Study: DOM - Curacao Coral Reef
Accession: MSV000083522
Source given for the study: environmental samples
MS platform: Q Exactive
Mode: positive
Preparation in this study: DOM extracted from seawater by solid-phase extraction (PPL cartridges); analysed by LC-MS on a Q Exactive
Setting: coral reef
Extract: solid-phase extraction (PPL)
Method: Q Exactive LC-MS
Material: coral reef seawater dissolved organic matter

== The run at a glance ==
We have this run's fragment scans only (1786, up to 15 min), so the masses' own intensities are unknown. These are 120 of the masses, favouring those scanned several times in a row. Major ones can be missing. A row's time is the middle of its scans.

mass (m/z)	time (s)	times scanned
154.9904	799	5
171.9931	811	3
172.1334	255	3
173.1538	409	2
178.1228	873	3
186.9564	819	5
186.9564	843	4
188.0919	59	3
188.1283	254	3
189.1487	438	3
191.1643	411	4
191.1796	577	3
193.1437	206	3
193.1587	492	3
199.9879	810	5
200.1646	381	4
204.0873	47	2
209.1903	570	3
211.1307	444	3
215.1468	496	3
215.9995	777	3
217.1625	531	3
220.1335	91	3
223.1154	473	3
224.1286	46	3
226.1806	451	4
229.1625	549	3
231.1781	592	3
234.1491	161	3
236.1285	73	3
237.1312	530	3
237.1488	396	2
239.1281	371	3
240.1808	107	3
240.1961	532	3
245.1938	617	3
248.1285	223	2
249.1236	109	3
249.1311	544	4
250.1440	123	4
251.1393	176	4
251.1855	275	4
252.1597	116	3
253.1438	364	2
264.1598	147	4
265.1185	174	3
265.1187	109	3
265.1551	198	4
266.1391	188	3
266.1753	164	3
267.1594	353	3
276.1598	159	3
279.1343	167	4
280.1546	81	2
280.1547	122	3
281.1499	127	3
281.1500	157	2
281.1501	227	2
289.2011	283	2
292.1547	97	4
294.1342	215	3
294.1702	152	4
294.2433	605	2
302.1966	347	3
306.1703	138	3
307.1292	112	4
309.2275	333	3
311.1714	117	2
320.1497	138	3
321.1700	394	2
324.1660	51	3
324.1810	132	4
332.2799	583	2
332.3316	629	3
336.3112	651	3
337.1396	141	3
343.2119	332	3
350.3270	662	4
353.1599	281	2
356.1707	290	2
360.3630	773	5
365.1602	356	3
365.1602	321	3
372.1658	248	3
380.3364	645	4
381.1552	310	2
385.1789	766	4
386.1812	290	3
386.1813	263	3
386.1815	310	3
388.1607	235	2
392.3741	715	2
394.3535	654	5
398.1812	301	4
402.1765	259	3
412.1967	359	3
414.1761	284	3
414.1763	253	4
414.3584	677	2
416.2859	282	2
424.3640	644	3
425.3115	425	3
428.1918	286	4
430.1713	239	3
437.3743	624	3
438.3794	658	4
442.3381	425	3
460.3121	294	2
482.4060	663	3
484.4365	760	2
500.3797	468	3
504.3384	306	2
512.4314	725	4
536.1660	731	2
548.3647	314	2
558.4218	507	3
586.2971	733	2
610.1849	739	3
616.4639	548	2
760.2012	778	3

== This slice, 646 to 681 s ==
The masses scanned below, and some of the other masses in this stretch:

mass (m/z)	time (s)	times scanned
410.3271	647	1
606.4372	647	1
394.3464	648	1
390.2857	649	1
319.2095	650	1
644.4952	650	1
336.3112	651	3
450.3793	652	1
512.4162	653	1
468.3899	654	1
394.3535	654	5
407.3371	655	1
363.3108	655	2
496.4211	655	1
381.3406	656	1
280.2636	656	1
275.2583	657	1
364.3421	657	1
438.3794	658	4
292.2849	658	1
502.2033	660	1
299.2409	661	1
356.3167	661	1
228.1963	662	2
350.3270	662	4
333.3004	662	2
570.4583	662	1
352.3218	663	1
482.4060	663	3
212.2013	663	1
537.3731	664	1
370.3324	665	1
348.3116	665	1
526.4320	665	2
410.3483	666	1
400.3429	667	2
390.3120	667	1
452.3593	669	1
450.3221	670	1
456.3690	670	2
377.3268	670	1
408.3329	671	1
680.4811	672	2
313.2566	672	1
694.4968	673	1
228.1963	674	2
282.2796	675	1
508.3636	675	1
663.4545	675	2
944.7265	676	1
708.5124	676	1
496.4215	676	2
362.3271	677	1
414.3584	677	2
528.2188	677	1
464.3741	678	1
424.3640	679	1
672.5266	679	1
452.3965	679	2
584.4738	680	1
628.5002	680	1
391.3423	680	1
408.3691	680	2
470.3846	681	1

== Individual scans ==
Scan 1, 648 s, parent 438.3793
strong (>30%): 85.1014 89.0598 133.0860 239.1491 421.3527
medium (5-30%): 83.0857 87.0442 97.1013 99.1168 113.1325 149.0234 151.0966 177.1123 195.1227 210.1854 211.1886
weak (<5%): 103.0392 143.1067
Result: C23H52NO6+; most likely C23H48O6 as [M+NH4]+. No structure assigned. Estimated probability 0.97. Likely class: Organooxygen compounds.
Fragment ions: 421.3527 = C23H49O6+ (NH3 lost); 239.1491 = C10H23O6+; 210.1854 = C13H24NO+; 195.1227 = C8H19O5+; 151.0966 = C6H15O4+; 143.1067 = C8H15O2+; 113.1325 = C8H17+; 103.0392 = C4H7O3+; 99.1168 = C7H15+; 97.1013 = C7H13+; 87.0442 = C4H7O2+; 85.1014 = C6H13+; 83.0857 = C6H11+

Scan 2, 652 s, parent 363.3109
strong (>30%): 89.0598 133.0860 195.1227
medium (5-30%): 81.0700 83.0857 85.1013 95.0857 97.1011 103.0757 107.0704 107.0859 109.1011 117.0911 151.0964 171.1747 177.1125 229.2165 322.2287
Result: [M+H]+ of C20H42O5; a weak lead is 3,6,9,12-Tetraoxatetracosan-1-ol, CCCCCCCCCCCCOCCOCCOCCOCCO or something close to it. Estimated probability 0.57.
Fragment ions: 229.2165 = C14H29O2+; 195.1227 = C8H19O5+; 171.1747 = C11H23O+; 151.0964 = C6H15O4+; 117.0911 = C6H13O2+; 109.1011 = C8H13+; 107.0859 = C8H11+; 107.0704 = C4H11O3+; 103.0757 = C5H11O2+; 97.1011 = C7H13+; 95.0857 = C7H11+; 85.1013 = C6H13+; 83.0857 = C6H11+; 81.0700 = C6H9+
Chance of each structure for C20H42O5 [M+H]+: 3,6,9,12-Tetraoxatetracosan-1-ol, CCCCCCCCCCCCOCCOCCOCCOCCO (30%); 2-[2-[2-[2-(3-methylundecoxy)ethoxy]ethoxy]ethoxy]ethanol, CCCCCCCCC(C)CCOCCOCCOCCOCCO (3%); other (67%)

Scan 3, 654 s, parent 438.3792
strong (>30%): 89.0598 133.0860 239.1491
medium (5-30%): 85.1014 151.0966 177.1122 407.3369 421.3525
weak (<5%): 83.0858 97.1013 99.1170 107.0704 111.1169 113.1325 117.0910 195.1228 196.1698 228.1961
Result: C23H52NO6+; most likely C23H48O6 as [M+NH4]+. No structure assigned. Estimated probability 0.99. Likely class: Organooxygen compounds.
Fragment ions: 421.3525 = C23H49O6+ (NH3 lost); 407.3369 = C22H47O6+ (CH5N lost); 239.1491 = C10H23O6+; 195.1228 = C8H19O5+; 151.0966 = C6H15O4+; 85.1014 = C6H13+

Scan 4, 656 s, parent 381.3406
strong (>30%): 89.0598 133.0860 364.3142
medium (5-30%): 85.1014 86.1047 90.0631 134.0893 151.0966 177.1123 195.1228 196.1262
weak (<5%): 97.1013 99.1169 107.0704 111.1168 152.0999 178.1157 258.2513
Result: [M+NH4]+ of C20H42O5; a weak lead is 3,6,9,12-Tetraoxatetracosan-1-ol, CCCCCCCCCCCCOCCOCCOCCOCCO or something close to it. The selected precursor is its M+1 isotope peak. Estimated probability 0.61.

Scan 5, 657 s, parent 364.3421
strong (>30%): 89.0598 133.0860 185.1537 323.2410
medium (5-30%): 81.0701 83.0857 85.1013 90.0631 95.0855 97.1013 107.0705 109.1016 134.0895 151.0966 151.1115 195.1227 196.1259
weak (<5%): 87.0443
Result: Ion formula probably C20H46NO4+. Estimated probability 0.53.
Fragment ions: 185.1537 = C11H21O2+; 151.1115 = C10H15O+; 151.0966 = C6H15O4+; 109.1016 = C8H13+; 107.0705 = C4H11O3+; 97.1013 = C7H13+; 95.0855 = C7H11+; 87.0443 = C4H7O2+; 85.1013 = C6H13+; 83.0857 = C6H11+; 81.0701 = C6H9+
Chance of each structure for C20H42O4 [M+NH4]+: 2-[2-(2-tetradecoxyethoxy)ethoxy]ethanol, CCCCCCCCCCCCCCOCCOCCOCCO (27%); other (73%)

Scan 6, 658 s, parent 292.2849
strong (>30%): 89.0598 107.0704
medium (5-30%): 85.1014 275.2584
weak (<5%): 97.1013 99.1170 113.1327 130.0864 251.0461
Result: [M+NH4]+ of C16H34O3; a weak lead is 2-(2-dodecoxyethoxy)ethanol, CCCCCCCCCCCCOCCOCCO or something close to it. Estimated probability 0.54. Likely class: Organooxygen compounds.
Fragment ions: 275.2584 = C16H35O3+ (NH3 lost); 107.0704 = C4H11O3+; 85.1014 = C6H13+

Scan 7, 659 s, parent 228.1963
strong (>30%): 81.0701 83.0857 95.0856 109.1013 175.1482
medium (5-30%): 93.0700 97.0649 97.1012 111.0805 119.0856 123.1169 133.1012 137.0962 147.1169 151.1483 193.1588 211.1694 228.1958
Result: Composition C13H26NO2+; not identified further. Estimated probability 1.00.
Fragment ions: 228.1958 = C13H26NO2+ precursor; 211.1694 = C13H23O2+ (NH3 lost); 193.1588 = C13H21O+ (H2O + NH3 lost); 175.1482 = C13H19+ (2 H2O + NH3 lost); 151.1483 = C11H19+ (C2H7NO2 lost); 147.1169 = C11H15+; 133.1012 = C10H13+; 123.1169 = C9H15+; 119.0856 = C9H11+; 111.0805 = C7H11O+; 109.1013 = C8H13+; 97.1012 = C7H13+; 97.0649 = C6H9O+; 95.0856 = C7H11+; 93.0700 = C7H9+; 83.0857 = C6H11+; 81.0701 = C6H9+

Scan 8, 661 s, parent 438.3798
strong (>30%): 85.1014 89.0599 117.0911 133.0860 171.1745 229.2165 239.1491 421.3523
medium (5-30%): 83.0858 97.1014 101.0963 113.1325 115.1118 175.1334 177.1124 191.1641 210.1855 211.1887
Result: [M+NH4]+ of C23H48O6; a weak lead is 2-[2-[2-[2-(2-tridecoxyethoxy)ethoxy]ethoxy]ethoxy]ethanol, CCCCCCCCCCCCCOCCOCCOCCOCCOCCO or something close to it. Estimated probability 0.52. Likely class: Organooxygen compounds.
Fragment ions: 421.3523 = C23H49O6+ (NH3 lost); 239.1491 = C10H23O6+; 229.2165 = C14H29O2+; 210.1855 = C13H24NO+; 191.1641 = C10H23O3+; 175.1334 = C9H19O3+; 171.1745 = C11H23O+; 117.0911 = C6H13O2+; 115.1118 = C7H15O+; 113.1325 = C8H17+; 101.0963 = C6H13O+; 97.1014 = C7H13+; 85.1014 = C6H13+; 83.0858 = C6H11+
Chance of each structure for C23H48O6 [M+NH4]+: 2-[2-[2-[2-(2-tridecoxyethoxy)ethoxy]ethoxy]ethoxy]ethanol, CCCCCCCCCCCCCOCCOCCOCCOCCOCCO (29%); other (71%)

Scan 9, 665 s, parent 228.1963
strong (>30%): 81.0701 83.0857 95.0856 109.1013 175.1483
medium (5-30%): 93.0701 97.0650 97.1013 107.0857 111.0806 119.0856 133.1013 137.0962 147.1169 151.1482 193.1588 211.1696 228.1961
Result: Composition C13H26NO2+; not identified further. Estimated probability 1.00. Likely class: Fatty Acyls.
Fragment ions: 228.1961 = C13H26NO2+ precursor; 211.1696 = C13H23O2+ (NH3 lost); 193.1588 = C13H21O+ (H2O + NH3 lost); 175.1483 = C13H19+ (2 H2O + NH3 lost); 151.1482 = C11H19+ (C2H7NO2 lost); 147.1169 = C11H15+; 133.1013 = C10H13+; 119.0856 = C9H11+; 111.0806 = C7H11O+; 109.1013 = C8H13+; 107.0857 = C8H11+; 97.1013 = C7H13+; 97.0650 = C6H9O+; 95.0856 = C7H11+; 93.0701 = C7H9+; 83.0857 = C6H11+; 81.0701 = C6H9+

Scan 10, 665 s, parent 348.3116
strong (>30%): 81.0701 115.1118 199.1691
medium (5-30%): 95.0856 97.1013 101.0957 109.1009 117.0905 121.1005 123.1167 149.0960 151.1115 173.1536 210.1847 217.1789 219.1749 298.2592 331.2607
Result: C19H42NO4+; most likely C19H38O4 as [M+NH4]+. No structure assigned. Estimated probability 0.85.
Fragment ions: 173.1536 = C10H21O2+; 151.1115 = C10H15O+; 149.0960 = C10H13O+; 123.1167 = C9H15+; 121.1005 = C9H13+; 117.0905 = C6H13O2+; 115.1118 = C7H15O+; 109.1009 = C8H13+; 101.0957 = C6H13O+; 97.1013 = C7H13+; 95.0856 = C7H11+; 81.0701 = C6H9+

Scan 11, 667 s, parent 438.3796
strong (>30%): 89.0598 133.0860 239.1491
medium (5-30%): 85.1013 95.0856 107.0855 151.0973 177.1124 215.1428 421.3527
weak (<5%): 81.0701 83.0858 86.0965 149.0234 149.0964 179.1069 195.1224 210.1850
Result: C23H52NO6+; most likely C23H48O6 as [M+NH4]+. No structure assigned. Estimated probability 0.95. Likely class: Organooxygen compounds.
Fragment ions: 421.3527 = C23H49O6+ (NH3 lost); 239.1491 = C10H23O6+; 210.1850 = C13H24NO+; 195.1224 = C8H19O5+; 179.1069 = C11H15O2+; 151.0973 = C6H15O4+; 149.0964 = C10H13O+; 107.0855 = C8H11+; 95.0856 = C7H11+; 85.1013 = C6H13+; 81.0701 = C6H9+

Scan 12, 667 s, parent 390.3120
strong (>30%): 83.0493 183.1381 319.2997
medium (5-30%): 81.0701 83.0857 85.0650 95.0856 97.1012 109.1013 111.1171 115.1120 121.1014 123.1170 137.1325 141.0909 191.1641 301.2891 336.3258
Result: Small ions: 141.0909 C8H13O2+, 137.1325 C10H17+, 123.1170 C9H15+, 121.1014 C9H13+, 115.1120 C7H15O+, 111.1171 C8H15+, 109.1013 C8H13+, 97.1012 C7H13+, 95.0856 C7H11+, 85.0650 C5H9O+, 83.0857 C6H11+, 83.0493 C5H7O+, 81.0701 C6H9+.

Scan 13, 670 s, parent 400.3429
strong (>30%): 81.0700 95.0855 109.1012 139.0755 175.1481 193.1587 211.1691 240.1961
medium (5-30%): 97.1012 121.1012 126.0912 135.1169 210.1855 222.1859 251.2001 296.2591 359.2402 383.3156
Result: Ion formula probably C23H46NO4+. Estimated probability 0.81.
Fragment ions: 383.3156 = C23H43O4+ (NH3 lost); 296.2591 = C18H34NO2+; 240.1961 = C14H26NO2+; 211.1691 = C13H23O2+; 210.1855 = C13H24NO+; 193.1587 = C13H21O+; 175.1481 = C13H19+; 139.0755 = C8H11O2+; 135.1169 = C10H15+; 121.1012 = C9H13+; 109.1012 = C8H13+; 97.1012 = C7H13+; 95.0855 = C7H11+; 81.0700 = C6H9+

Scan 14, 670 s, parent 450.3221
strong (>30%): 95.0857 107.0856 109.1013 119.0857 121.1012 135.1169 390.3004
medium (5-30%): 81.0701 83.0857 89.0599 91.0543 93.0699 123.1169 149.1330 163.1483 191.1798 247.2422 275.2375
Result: Composition C26H44NO5+; not identified further. Estimated probability 0.99.
Fragment ions: 390.3004 = C24H40NO3+ (C2H4O2 lost); 275.2375 = C19H31O+; 247.2422 = C18H31+; 191.1798 = C14H23+; 163.1483 = C12H19+; 149.1330 = C11H17+; 135.1169 = C10H15+; 123.1169 = C9H15+; 121.1012 = C9H13+; 119.0857 = C9H11+; 109.1013 = C8H13+; 107.0856 = C8H11+; 95.0857 = C7H11+; 93.0699 = C7H9+; 91.0543 = C7H7+; 83.0857 = C6H11+; 81.0701 = C6H9+

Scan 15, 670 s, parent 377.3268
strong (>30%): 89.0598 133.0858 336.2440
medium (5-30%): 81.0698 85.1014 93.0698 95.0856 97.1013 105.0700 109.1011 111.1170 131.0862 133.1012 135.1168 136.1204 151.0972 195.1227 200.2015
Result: C21H45O5+; most likely C21H44O5 as [M+H]+. No structure assigned. Estimated probability 0.91. Likely class: Organooxygen compounds.
Fragment ions: 195.1227 = C8H19O5+; 151.0972 = C6H15O4+; 135.1168 = C10H15+; 133.1012 = C10H13+; 131.0862 = C10H11+; 111.1170 = C8H15+; 109.1011 = C8H13+; 105.0700 = C8H9+; 97.1013 = C7H13+; 95.0856 = C7H11+; 93.0698 = C7H9+; 85.1014 = C6H13+; 81.0698 = C6H9+

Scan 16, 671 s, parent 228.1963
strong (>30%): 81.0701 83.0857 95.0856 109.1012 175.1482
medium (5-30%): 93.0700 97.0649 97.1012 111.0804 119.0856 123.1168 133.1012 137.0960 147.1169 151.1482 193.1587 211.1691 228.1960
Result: Composition C13H26NO2+; not identified further. Estimated probability 1.00. Likely class: Fatty Acyls.
Fragment ions: 228.1960 = C13H26NO2+ precursor; 211.1691 = C13H23O2+ (NH3 lost); 193.1587 = C13H21O+ (H2O + NH3 lost); 175.1482 = C13H19+ (2 H2O + NH3 lost); 151.1482 = C11H19+ (C2H7NO2 lost); 147.1169 = C11H15+; 133.1012 = C10H13+; 123.1168 = C9H15+; 119.0856 = C9H11+; 111.0804 = C7H11O+; 109.1012 = C8H13+; 97.1012 = C7H13+; 97.0649 = C6H9O+; 95.0856 = C7H11+; 93.0700 = C7H9+; 83.0857 = C6H11+; 81.0701 = C6H9+

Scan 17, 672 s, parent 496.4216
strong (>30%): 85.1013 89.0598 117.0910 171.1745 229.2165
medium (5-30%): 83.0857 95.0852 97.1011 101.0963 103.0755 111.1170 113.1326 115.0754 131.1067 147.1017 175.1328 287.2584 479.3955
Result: C26H58NO7+; most likely C26H54O7 as [M+NH4]+. No structure assigned. Estimated probability 0.93.
Fragment ions: 479.3955 = C26H55O7+ (NH3 lost); 229.2165 = C14H29O2+; 175.1328 = C9H19O3+; 171.1745 = C11H23O+; 147.1017 = C7H15O3+; 131.1067 = C7H15O2+; 117.0910 = C6H13O2+; 115.0754 = C6H11O2+; 113.1326 = C8H17+; 111.1170 = C8H15+; 103.0755 = C5H11O2+; 101.0963 = C6H13O+; 97.1011 = C7H13+; 95.0852 = C7H11+; 85.1013 = C6H13+; 83.0857 = C6H11+
Chance of each structure for C26H54O7 [M+NH4]+: CCCCCCCCOCC(C)OCC(C)OCC(C)OCC(C)OCC(C)OCC(C)O (in silico) (14%); CCCCCCCCOC(C)COC(C)COC(C)COC(C)COC(C)COC(C)CO (7%); other (79%)

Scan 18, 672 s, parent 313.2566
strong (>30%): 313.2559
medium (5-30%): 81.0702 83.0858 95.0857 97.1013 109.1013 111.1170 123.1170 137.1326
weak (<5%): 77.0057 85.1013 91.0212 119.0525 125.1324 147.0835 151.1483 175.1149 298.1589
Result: Ion formula probably C19H37OS+. Estimated probability 0.85.
Fragment ions: 313.2559 = C19H37OS+ precursor; 175.1149 = C9H19OS+; 151.1483 = C11H19+; 147.0835 = C7H15OS+; 137.1326 = C10H17+; 125.1324 = C9H17+; 123.1170 = C9H15+; 119.0525 = C5H11OS+; 111.1170 = C8H15+; 109.1013 = C8H13+; 97.1013 = C7H13+; 95.0857 = C7H11+; 91.0212 = C3H7OS+; 85.1013 = C6H13+; 83.0858 = C6H11+; 81.0702 = C6H9+; 77.0057 = C2H5OS+

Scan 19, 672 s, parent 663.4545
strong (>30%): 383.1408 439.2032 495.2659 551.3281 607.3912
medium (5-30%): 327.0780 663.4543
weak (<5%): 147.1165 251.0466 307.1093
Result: Putatively Tris(2,4-di-tert-butylphenyl)phosphate (C42H63O4P, [M+H]+): CC(C)(C)c1ccc(OP(=O)(Oc2ccc(C(C)(C)C)cc2C(C)(C)C)Oc2ccc(C(C)(C)C)cc2C(C)(C)C)c(C(C)(C)C)c1.
Fragment ions: 663.4543 = C42H64O4P+ precursor; 607.3912 = C38H56O4P+ (C4H8 lost); 551.3281 = C34H48O4P+; 495.2659 = C30H40O4P+; 439.2032 = C26H32O4P+; 383.1408 = C22H24O4P+

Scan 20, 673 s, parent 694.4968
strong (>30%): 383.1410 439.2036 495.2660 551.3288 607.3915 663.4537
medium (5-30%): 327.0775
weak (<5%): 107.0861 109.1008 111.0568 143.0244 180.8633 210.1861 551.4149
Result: Formula candidates: C43H69NO4P+, score 0.17. Neutral losses: CH5N to 663.4537.

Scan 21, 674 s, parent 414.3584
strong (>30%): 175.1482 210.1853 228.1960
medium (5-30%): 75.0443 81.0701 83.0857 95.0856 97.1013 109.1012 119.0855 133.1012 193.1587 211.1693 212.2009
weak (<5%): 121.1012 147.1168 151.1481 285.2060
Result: Ion formula probably C24H48NO4+. Estimated probability 0.85.
Fragment ions: 285.2060 = C16H29O4+; 228.1960 = C13H26NO2+; 212.2009 = C13H26NO+; 211.1693 = C13H23O2+; 210.1853 = C13H24NO+; 193.1587 = C13H21O+; 175.1482 = C13H19+; 151.1481 = C11H19+; 147.1168 = C11H15+; 133.1012 = C10H13+; 121.1012 = C9H13+; 119.0855 = C9H11+; 109.1012 = C8H13+; 97.1013 = C7H13+; 95.0856 = C7H11+; 83.0857 = C6H11+; 81.0701 = C6H9+; 75.0443 = C3H7O2+

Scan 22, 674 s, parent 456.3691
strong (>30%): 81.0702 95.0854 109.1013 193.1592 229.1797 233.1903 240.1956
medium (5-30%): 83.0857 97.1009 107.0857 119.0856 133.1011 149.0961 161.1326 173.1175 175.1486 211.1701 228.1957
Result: Ion formula probably C26H50NO5+. Estimated probability 0.77.
Fragment ions: 240.1956 = C14H26NO2+; 233.1903 = C16H25O+; 229.1797 = C13H25O3+; 228.1957 = C13H26NO2+; 211.1701 = C13H23O2+; 193.1592 = C13H21O+; 175.1486 = C13H19+; 173.1175 = C9H17O3+; 161.1326 = C12H17+; 149.0961 = C10H13O+; 133.1011 = C10H13+; 119.0856 = C9H11+; 109.1013 = C8H13+; 107.0857 = C8H11+; 97.1009 = C7H13+; 95.0854 = C7H11+; 83.0857 = C6H11+; 81.0702 = C6H9+

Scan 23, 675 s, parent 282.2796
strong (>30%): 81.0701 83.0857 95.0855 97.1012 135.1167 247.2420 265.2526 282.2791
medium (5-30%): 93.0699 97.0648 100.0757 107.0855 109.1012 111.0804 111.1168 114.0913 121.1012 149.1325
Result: Composition C18H36NO+; not identified further. Estimated probability 1.00. Likely class: Fatty Acyls. May be an in-source fragment.
Fragment ions: 282.2791 = C18H36NO+ precursor; 265.2526 = C18H33O+ (NH3 lost); 247.2420 = C18H31+ (H2O + NH3 lost); 149.1325 = C11H17+; 135.1167 = C10H15+; 121.1012 = C9H13+; 114.0913 = C6H12NO+; 111.1168 = C8H15+; 111.0804 = C7H11O+; 109.1012 = C8H13+; 107.0855 = C8H11+; 100.0757 = C5H10NO+; 97.1012 = C7H13+; 97.0648 = C6H9O+; 95.0855 = C7H11+; 93.0699 = C7H9+; 83.0857 = C6H11+; 81.0701 = C6H9+

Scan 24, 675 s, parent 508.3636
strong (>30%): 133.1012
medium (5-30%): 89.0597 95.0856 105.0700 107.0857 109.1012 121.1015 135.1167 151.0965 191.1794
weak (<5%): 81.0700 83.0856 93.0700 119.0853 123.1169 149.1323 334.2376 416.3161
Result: Ion formula probably C29H50NO6+. Estimated probability 0.89.
Fragment ions: 416.3161 = C26H42NO3+ (C3H8O3 lost); 191.1794 = C14H23+; 151.0965 = C6H15O4+; 135.1167 = C10H15+; 133.1012 = C10H13+; 121.1015 = C9H13+; 109.1012 = C8H13+; 107.0857 = C8H11+; 105.0700 = C8H9+; 95.0856 = C7H11+; 81.0700 = C6H9+

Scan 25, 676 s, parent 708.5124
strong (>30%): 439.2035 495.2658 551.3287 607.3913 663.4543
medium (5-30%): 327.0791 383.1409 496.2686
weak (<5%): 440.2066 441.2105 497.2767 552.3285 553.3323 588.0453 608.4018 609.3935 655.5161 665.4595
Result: Formula candidates: C44H71NO4P+, score 0.11. Neutral losses: C2H7N to 663.4543.

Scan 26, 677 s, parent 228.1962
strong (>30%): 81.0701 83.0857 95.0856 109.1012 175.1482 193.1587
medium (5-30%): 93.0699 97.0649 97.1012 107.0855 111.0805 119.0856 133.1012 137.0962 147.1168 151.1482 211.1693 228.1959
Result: Composition C13H26NO2+; not identified further. Estimated probability 1.00. Likely class: Fatty Acyls.
Fragment ions: 228.1959 = C13H26NO2+ precursor; 211.1693 = C13H23O2+ (NH3 lost); 193.1587 = C13H21O+ (H2O + NH3 lost); 175.1482 = C13H19+ (2 H2O + NH3 lost); 151.1482 = C11H19+ (C2H7NO2 lost); 147.1168 = C11H15+; 133.1012 = C10H13+; 119.0856 = C9H11+; 111.0805 = C7H11O+; 109.1012 = C8H13+; 107.0855 = C8H11+; 97.1012 = C7H13+; 97.0649 = C6H9O+; 95.0856 = C7H11+; 93.0699 = C7H9+; 83.0857 = C6H11+; 81.0701 = C6H9+

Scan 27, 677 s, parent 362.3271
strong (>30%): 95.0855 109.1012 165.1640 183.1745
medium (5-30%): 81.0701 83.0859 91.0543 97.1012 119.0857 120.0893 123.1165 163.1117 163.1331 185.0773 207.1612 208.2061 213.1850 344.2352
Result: C20H44NO4+; most likely C20H40O4 as [M+NH4]+. No structure assigned. Estimated probability 0.95.
Fragment ions: 183.1745 = C12H23O+; 165.1640 = C12H21+; 163.1331 = C8H19O3+; 163.1117 = C11H15O+; 123.1165 = C9H15+; 119.0857 = C9H11+; 109.1012 = C8H13+; 97.1012 = C7H13+; 95.0855 = C7H11+; 91.0543 = C7H7+; 83.0859 = C6H11+; 81.0701 = C6H9+

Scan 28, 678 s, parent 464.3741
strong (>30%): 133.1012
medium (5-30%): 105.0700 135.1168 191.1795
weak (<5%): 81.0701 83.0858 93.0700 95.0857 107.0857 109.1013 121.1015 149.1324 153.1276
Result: Ion formula probably C28H50NO4+. Estimated probability 0.82.
Fragment ions: 191.1795 = C14H23+; 135.1168 = C10H15+; 133.1012 = C10H13+; 105.0700 = C8H9+

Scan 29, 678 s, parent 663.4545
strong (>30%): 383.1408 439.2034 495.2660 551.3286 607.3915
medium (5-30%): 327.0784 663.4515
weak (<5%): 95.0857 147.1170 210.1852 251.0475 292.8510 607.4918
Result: [M+H]+ of Tris(2,4-di-tert-butylphenyl)phosphate (C42H63O4P); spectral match. CC(C)(C)c1ccc(OP(=O)(Oc2ccc(C(C)(C)C)cc2C(C)(C)C)Oc2ccc(C(C)(C)C)cc2C(C)(C)C)c(C(C)(C)C)c1. Class: Organic acids and derivatives / Organic phosphoric acids and derivatives.
Fragment ions: 663.4515 = C42H64O4P+ precursor; 607.3915 = C38H56O4P+ (C4H8 lost); 551.3286 = C34H48O4P+; 495.2660 = C30H40O4P+; 439.2034 = C26H32O4P+; 383.1408 = C22H24O4P+

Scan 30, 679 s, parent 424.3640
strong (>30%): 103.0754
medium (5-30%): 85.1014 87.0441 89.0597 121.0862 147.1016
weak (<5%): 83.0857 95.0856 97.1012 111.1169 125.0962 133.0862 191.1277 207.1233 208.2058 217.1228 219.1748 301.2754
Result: C22H50NO6+; most likely C22H46O6 as [M+NH4]+. No structure assigned. Estimated probability 0.97. Likely class: Organooxygen compounds.
Fragment ions: 147.1016 = C7H15O3+; 121.0862 = C5H13O3+; 103.0754 = C5H11O2+; 87.0441 = C4H7O2+; 85.1014 = C6H13+

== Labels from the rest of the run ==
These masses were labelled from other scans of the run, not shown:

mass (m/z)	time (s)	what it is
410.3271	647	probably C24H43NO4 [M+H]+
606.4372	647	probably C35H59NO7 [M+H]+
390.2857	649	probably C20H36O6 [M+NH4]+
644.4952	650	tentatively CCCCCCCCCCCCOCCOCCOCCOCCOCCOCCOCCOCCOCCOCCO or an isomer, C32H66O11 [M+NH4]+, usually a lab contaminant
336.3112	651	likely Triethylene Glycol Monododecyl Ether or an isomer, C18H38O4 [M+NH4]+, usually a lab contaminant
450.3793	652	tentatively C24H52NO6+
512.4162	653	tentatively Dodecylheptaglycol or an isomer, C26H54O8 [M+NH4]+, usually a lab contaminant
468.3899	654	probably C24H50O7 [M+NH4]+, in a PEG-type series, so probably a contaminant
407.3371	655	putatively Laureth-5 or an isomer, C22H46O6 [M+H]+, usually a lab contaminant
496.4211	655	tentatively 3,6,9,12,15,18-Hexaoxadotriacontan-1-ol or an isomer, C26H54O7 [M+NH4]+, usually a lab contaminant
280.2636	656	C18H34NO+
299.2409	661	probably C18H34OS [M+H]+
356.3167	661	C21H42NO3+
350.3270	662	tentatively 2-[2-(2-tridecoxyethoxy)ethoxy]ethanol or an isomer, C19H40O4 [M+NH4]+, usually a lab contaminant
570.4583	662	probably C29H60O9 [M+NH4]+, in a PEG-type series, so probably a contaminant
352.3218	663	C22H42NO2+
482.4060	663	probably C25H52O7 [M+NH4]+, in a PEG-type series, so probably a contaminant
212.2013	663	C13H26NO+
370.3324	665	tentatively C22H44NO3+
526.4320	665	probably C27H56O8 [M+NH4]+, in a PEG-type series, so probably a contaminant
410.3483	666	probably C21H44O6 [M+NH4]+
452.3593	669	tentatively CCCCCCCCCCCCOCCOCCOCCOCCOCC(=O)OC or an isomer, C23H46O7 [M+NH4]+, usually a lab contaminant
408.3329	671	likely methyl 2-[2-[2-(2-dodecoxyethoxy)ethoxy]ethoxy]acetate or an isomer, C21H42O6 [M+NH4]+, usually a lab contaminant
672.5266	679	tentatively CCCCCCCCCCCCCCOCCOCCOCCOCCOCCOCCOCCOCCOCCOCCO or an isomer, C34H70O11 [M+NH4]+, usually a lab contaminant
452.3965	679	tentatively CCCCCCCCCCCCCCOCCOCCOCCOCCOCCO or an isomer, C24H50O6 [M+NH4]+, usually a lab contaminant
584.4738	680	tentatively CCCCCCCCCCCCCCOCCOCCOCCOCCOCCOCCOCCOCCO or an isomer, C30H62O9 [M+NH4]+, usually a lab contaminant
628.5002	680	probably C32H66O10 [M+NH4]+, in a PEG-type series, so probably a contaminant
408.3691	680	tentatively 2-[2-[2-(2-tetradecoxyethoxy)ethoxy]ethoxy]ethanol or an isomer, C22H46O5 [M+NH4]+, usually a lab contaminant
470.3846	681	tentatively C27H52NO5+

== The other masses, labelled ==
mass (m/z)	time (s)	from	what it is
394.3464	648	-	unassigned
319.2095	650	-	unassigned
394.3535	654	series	likely an ethoxylated polymer, in a series 44.026 Da apart in neutral mass
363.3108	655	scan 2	tentatively 3,6,9,12-Tetraoxatetracosan-1-ol or an isomer, C20H42O5 [M+H]+, usually a lab contaminant
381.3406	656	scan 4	perhaps an isotope peak of C20H46NO5+
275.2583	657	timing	probably [M+H]+ of the molecule that gives 292.2849 (tentatively 2-(2-dodecoxyethoxy)ethanol or an isomer), usually a lab contaminant
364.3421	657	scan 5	tentatively C20H46NO4+, in a PEG-type series, so probably a contaminant
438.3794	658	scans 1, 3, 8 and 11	tentatively 2-[2-[2-[2-(2-tridecoxyethoxy)ethoxy]ethoxy]ethoxy]ethanol or an isomer, C23H48O6 [M+NH4]+, usually a lab contaminant
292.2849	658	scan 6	tentatively 2-(2-dodecoxyethoxy)ethanol or an isomer, C16H34O3 [M+NH4]+, usually a lab contaminant
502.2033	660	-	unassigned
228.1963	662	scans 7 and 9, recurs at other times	C13H26NO2+ (perhaps background, or a peak's tail)
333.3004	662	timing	probably [M+H]+ of the molecule that gives 350.3270 (tentatively 2-[2-(2-tridecoxyethoxy)ethoxy]ethanol or an isomer), usually a lab contaminant
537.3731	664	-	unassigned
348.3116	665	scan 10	probably C19H38O4 [M+NH4]+
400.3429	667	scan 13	tentatively C23H46NO4+
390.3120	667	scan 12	unassigned
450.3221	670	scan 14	C26H44NO5+
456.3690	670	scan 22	tentatively C26H50NO5+
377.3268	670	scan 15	probably C21H44O5 [M+H]+
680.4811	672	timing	probably [M+NH4]+ of the molecule that gives 663.4545 (putatively Tris(2,4-di-tert-butylphenyl)phosphate), usually a lab contaminant
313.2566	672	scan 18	tentatively C19H37OS+
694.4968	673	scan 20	unassigned
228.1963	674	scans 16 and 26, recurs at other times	C13H26NO2+ (perhaps background, or a peak's tail)
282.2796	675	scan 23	C18H36NO+
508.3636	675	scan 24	tentatively C29H50NO6+
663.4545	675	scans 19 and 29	putatively Tris(2,4-di-tert-butylphenyl)phosphate, C42H63O4P [M+H]+, usually a lab contaminant
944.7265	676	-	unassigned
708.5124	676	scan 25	unassigned
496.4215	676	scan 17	probably C26H54O7 [M+NH4]+, in a PEG-type series, so probably a contaminant
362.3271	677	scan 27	probably C20H40O4 [M+NH4]+
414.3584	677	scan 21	tentatively C24H48NO4+
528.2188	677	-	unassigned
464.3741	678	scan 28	tentatively C28H50NO4+
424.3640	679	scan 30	probably C22H46O6 [M+NH4]+, in a PEG-type series, so probably a contaminant
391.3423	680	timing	probably [M+H]+ of the molecule that gives 408.3691 (C22H46O5), usually a lab contaminant

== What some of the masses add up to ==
- At 658 s, 2 masses probably come from one molecule, tentatively 2-(2-dodecoxyethoxy)ethanol or an isomer (C16H34O3), usually a lab contaminant: 292.2849 [M+NH4]+ and 275.2583 [M+H]+.
- At 662 s, 2 masses probably come from one molecule, tentatively 2-[2-(2-tridecoxyethoxy)ethoxy]ethanol or an isomer (C19H40O4), usually a lab contaminant: 350.3270 [M+NH4]+ and 333.3004 [M+H]+.
- At 675 s, 2 masses probably come from one molecule, putatively Tris(2,4-di-tert-butylphenyl)phosphate (C42H63O4P), usually a lab contaminant: 663.4545 [M+H]+ and 680.4811 [M+NH4]+.
- At 680 s, 2 masses probably come from one molecule, tentatively 2-[2-[2-(2-tetradecoxyethoxy)ethoxy]ethoxy]ethanol or an isomer (C22H46O5), usually a lab contaminant: 408.3691 [M+NH4]+ and 391.3423 [M+H]+.